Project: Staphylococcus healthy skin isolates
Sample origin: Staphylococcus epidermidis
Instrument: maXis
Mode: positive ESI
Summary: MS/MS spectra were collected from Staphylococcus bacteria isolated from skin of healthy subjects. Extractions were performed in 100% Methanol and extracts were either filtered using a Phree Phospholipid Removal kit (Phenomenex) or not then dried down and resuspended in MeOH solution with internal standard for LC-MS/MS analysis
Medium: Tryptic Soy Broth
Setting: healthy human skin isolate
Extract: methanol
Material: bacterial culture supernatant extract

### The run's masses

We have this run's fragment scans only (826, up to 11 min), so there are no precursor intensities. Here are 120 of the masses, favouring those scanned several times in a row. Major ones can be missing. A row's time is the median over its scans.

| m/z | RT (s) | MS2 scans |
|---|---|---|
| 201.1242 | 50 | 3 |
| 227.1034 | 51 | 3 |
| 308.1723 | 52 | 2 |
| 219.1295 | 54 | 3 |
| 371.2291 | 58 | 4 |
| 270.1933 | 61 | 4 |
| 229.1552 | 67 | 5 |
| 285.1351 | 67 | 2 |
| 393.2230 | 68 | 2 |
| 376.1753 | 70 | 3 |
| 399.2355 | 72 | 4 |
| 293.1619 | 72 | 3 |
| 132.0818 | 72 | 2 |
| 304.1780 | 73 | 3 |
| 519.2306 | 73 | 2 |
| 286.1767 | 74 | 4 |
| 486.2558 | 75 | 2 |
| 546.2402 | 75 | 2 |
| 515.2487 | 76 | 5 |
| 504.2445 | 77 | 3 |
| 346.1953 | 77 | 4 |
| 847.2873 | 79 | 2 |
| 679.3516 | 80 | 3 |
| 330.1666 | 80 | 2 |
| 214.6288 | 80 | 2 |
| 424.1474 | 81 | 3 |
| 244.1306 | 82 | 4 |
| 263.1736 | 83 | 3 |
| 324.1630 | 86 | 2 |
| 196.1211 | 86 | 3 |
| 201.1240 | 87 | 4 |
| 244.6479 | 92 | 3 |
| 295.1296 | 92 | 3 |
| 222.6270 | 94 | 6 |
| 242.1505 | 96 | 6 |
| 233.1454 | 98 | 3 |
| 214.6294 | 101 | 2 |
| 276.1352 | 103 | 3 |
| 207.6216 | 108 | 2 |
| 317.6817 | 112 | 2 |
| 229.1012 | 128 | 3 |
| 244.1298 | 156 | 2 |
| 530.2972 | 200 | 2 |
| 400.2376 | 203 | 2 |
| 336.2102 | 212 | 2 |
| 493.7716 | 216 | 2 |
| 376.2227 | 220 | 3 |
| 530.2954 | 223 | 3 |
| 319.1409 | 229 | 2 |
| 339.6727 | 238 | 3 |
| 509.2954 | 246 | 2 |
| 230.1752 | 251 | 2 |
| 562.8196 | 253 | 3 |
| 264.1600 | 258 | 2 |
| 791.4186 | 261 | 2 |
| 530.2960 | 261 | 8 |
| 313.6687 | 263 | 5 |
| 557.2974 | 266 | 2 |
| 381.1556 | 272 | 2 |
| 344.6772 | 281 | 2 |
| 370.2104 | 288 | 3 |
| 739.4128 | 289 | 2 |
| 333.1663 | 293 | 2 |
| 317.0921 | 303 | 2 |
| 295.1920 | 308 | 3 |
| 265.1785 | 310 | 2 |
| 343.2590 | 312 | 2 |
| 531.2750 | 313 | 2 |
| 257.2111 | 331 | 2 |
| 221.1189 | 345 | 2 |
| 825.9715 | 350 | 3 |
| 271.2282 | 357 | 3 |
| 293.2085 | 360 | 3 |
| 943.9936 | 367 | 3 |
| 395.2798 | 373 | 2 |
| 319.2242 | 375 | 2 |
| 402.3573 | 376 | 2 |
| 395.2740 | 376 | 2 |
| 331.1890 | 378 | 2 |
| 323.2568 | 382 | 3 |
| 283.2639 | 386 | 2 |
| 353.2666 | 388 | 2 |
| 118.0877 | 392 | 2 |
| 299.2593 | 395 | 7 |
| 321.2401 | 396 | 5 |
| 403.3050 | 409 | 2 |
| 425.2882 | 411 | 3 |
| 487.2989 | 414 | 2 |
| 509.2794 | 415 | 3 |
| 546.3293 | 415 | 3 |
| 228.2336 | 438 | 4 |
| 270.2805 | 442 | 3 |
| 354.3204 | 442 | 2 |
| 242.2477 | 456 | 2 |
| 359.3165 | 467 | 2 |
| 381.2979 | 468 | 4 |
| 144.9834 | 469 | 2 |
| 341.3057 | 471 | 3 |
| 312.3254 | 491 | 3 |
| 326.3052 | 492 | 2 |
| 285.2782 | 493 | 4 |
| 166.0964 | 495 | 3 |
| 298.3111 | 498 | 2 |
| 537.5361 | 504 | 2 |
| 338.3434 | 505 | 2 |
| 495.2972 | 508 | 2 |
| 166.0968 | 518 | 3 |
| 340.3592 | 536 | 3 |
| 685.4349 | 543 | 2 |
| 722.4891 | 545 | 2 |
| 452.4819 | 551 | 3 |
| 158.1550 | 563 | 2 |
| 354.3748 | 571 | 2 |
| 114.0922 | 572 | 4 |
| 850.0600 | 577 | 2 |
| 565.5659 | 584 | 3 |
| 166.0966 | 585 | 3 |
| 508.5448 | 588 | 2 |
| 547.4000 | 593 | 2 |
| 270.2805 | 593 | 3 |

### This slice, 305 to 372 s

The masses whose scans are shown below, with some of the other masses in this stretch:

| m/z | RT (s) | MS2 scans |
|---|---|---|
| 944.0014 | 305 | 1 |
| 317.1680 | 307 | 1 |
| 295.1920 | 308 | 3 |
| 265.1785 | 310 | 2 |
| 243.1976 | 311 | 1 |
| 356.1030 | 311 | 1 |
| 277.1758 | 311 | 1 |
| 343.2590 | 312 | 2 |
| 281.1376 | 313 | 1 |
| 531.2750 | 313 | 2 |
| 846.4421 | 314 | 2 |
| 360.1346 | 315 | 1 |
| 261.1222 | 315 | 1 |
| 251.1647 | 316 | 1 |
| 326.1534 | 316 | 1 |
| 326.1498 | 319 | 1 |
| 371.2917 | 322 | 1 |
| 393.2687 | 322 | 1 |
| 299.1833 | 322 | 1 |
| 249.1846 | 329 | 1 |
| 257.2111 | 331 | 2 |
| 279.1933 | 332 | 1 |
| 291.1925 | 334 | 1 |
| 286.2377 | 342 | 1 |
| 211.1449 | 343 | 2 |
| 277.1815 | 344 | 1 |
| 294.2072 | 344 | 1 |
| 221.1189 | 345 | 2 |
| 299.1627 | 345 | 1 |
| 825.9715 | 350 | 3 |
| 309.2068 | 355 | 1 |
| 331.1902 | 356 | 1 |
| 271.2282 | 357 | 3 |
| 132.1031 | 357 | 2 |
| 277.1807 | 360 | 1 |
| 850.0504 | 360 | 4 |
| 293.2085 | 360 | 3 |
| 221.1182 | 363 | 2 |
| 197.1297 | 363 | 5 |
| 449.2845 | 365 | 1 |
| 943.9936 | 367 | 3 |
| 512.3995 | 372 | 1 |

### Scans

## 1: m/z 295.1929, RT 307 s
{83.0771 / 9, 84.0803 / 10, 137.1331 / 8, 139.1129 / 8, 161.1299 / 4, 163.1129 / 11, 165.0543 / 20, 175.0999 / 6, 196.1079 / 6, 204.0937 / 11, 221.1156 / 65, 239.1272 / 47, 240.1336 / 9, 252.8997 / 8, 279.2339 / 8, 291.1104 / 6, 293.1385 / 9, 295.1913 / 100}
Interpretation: By mass alone: 137.1331 C10H17+, 84.0803 C5H10N+. Commonly read as 84.0803 (lysine or pipecolate immonium), though other structures fit. No confident formula. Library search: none.

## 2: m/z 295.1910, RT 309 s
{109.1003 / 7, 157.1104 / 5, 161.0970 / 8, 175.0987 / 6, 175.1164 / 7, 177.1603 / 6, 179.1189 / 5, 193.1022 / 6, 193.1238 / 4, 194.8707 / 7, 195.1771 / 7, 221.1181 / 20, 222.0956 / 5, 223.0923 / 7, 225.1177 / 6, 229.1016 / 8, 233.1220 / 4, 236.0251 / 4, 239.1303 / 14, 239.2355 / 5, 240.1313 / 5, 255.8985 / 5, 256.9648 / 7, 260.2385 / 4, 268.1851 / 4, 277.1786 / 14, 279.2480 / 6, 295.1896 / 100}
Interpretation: Tentative composition C17H27O4+. A better scan would help confirm this.

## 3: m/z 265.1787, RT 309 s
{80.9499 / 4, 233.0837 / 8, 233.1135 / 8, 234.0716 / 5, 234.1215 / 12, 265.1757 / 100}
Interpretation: Tentative composition C14H26NaO3+. Another ion of the same compound would help confirm this.

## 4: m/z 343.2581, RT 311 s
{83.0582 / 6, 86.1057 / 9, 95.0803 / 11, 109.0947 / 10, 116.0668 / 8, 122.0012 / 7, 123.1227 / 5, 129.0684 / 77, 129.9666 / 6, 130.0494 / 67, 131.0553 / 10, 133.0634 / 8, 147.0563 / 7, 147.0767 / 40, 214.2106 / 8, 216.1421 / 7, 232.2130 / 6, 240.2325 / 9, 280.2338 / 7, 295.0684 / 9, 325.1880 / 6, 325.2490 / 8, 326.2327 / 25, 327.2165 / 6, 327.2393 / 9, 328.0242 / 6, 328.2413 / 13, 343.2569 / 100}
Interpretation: Likely formula C18H34N2O4 ([M+H]+, ion C18H35N2O4+). Class: Carboxylic acids and derivatives.
Assigned peaks: 129.0684 C10H9+; 130.0494 C5H8NO3+; 133.0634 C9H9O+; 147.0563 C8H7N2O+; 147.0767 C5H11N2O3+ loss of C13H24O; 240.2325 C15H30NO+ loss of C3H5NO3; 325.2490 C18H33N2O3+ loss of H2O; 326.2327 C18H32NO4+ loss of NH3; 343.2569 C18H35N2O4+ precursor

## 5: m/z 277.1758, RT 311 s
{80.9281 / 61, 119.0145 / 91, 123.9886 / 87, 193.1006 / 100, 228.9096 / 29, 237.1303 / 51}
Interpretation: The ion is C15H26NaO3+. Another ion of the same compound would help confirm this.

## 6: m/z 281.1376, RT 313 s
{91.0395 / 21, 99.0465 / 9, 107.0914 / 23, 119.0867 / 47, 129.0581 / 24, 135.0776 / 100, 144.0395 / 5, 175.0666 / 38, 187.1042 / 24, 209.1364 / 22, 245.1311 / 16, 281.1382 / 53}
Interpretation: The ion is C15H21O5+. A better scan would help confirm this. Much of the strong signal is not assigned to this ion.

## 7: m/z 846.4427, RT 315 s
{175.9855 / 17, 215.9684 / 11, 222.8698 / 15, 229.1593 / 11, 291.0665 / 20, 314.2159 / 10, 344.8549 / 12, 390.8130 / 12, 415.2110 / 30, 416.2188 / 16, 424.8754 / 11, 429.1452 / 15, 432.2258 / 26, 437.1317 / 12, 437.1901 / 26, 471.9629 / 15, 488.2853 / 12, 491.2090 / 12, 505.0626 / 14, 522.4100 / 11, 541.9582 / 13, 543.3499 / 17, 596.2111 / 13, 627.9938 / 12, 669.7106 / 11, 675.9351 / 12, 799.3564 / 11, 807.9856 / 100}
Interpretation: Tentative composition C48H64NO12+. Another ion of the same compound would help confirm this. Much of the strong signal is not assigned to this ion.

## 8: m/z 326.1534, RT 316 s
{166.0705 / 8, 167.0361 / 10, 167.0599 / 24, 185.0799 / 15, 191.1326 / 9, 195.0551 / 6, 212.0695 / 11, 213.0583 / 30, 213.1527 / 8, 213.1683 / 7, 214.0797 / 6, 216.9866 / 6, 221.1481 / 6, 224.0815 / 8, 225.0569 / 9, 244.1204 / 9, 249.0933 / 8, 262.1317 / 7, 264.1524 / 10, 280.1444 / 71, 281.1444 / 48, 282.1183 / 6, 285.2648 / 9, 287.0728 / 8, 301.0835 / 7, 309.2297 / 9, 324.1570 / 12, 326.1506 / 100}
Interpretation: Candidate ion formulas, none certain: C15H24N3O3S+ 0.21. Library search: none.

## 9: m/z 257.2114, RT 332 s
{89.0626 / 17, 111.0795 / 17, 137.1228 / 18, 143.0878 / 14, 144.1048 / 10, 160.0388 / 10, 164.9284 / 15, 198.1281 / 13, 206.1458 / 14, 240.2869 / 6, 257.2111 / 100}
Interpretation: Tentative composition C15H29O3+. A better scan would help confirm this.

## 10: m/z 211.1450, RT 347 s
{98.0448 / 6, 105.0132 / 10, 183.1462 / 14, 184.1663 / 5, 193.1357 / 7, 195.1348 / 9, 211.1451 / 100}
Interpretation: The ion is C11H19N2O2+. A better scan would help confirm this.

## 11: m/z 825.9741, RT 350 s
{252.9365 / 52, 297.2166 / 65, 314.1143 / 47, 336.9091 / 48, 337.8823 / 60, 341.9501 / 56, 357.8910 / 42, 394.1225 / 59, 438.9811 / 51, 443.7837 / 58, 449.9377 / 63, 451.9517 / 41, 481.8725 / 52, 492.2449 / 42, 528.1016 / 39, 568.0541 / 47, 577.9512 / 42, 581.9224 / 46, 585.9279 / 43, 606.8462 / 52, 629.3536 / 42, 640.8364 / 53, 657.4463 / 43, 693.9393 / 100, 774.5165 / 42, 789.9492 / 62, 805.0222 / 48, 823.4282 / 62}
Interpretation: Neutral losses: 2 H2O to 789.9492, C5H8O4 to 693.9393. No confident formula. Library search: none.

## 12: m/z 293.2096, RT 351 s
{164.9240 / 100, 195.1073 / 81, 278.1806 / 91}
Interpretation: Tentative composition C18H29O3+. A better scan would help confirm this.

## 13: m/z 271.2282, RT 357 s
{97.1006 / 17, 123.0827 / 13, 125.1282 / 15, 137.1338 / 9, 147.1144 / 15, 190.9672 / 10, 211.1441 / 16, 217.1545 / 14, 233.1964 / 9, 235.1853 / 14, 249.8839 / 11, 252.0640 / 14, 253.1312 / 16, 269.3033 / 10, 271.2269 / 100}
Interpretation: Tentative composition C16H31O3+. A better scan would help confirm this.

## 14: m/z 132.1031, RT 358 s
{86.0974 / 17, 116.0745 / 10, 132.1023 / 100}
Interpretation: Likely formula C6H13NO2 ([M+H]+, ion C6H14NO2+). A better scan would help confirm this.
Assigned peaks: 86.0974 C5H12N+ loss of CH2O2; 132.1023 C6H14NO2+ precursor
Possible structures for C6H13NO2 [M+H]+ (probability): 0.24 Isoleucine, CCC(C)C(N)C(=O)O; 0.04 Leucine, CC(C)CC(N)C(=O)O; 0.03 (1-amino-3-methylbutyl) formate, CC(C)CC(N)OC=O; 0.69 not listed

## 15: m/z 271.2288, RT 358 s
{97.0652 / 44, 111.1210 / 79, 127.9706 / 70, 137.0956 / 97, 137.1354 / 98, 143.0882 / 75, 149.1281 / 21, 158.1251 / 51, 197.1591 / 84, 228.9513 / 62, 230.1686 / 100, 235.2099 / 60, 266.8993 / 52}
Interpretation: Tentative composition C16H31O3+. A better scan would help confirm this.

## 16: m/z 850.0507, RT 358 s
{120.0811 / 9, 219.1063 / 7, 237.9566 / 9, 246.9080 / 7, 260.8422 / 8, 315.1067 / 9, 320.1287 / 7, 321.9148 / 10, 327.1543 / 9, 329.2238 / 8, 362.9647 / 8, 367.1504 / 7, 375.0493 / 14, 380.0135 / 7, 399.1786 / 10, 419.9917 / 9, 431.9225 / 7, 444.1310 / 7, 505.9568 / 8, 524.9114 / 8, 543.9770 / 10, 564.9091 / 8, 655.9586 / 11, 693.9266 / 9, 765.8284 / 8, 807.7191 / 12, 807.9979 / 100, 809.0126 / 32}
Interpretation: Neutral losses: C3H6 to 807.9979. By mass alone: 120.0811 C8H10N+. No confident formula. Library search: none.

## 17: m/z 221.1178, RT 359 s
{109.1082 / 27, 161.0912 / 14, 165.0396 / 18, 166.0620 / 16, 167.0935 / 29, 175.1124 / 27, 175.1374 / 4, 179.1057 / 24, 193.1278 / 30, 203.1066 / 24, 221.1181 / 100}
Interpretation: Tentative composition C13H17O3+.

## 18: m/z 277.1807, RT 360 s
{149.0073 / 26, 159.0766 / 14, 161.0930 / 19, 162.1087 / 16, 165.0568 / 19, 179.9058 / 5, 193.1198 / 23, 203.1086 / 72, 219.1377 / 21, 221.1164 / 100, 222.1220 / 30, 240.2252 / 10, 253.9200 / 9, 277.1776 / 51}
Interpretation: The ion is C17H25O3+. A better scan would help confirm this.
Assigned peaks: 193.1198 C12H17O2+ loss of C5H8O; 203.1086 C13H15O2+ loss of C4H10O; 219.1377 C14H19O2+ loss of C3H6O; 221.1164 C13H17O3+ loss of C4H8; 277.1776 C17H25O3+ precursor

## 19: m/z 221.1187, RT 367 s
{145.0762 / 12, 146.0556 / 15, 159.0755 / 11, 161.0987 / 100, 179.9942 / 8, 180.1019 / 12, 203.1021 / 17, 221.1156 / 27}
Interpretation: Tentative composition C13H17O3+. A better scan would help confirm this. Much of the strong signal is not assigned to this ion.

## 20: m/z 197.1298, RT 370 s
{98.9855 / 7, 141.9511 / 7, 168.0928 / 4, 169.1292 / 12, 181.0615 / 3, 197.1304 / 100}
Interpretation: The ion is C10H17N2O2+. A better scan would help confirm this.

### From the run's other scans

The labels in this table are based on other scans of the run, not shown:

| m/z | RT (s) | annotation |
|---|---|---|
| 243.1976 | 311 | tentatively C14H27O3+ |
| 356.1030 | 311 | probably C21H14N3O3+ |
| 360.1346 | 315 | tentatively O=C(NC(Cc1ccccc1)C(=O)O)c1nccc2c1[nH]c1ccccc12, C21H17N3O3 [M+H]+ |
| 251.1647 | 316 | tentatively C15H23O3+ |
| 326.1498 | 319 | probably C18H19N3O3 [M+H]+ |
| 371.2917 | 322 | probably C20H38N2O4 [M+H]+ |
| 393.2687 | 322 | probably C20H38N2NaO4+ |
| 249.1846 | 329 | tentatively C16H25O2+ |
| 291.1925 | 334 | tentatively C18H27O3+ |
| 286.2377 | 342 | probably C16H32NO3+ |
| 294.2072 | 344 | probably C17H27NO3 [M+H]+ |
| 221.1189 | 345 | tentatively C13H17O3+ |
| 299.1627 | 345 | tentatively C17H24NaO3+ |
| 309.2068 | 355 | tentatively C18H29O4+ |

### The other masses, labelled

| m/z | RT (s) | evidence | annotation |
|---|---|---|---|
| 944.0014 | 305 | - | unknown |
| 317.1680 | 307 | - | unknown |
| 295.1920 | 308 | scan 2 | tentatively C17H27O4+ |
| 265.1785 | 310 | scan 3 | tentatively C14H26NaO3+ |
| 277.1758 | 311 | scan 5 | probably C15H26NaO3+ |
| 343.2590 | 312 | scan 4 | probably C18H34N2O4 [M+H]+ |
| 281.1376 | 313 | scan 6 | probably C15H21O5+ (the spectrum may be mixed) |
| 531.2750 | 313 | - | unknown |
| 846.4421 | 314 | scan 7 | tentatively C48H64NO12+ (the spectrum may be mixed) |
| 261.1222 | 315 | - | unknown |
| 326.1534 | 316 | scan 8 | unknown |
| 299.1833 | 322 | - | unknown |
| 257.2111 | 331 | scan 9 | tentatively C15H29O3+ |
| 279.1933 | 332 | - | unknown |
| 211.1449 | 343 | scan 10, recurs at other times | probably C11H19N2O2+ (perhaps background, or a peak's tail) |
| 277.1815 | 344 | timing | probably [M+H-NH3]+ of the molecule that gives 294.2072 (C17H27NO3) |
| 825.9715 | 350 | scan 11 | unknown |
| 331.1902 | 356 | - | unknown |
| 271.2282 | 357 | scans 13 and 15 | tentatively C16H31O3+ |
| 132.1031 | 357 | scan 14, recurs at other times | probably C6H13NO2 [M+H]+ (perhaps background, or a peak's tail) |
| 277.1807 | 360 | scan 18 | probably C17H25O3+ |
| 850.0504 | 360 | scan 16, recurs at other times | unknown (perhaps background, or a peak's tail) |
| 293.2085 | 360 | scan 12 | tentatively C18H29O3+ |
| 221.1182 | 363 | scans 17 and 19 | tentatively C13H17O3+ |
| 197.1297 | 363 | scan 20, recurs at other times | probably C10H17N2O2+ (perhaps background, or a peak's tail) |
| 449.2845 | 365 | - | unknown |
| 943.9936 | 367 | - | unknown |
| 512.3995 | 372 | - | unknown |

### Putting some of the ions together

- At 344 s, 2 masses probably come from one molecule, C17H27NO3: 294.2072 [M+H]+ and 277.1815 [M+H-NH3]+.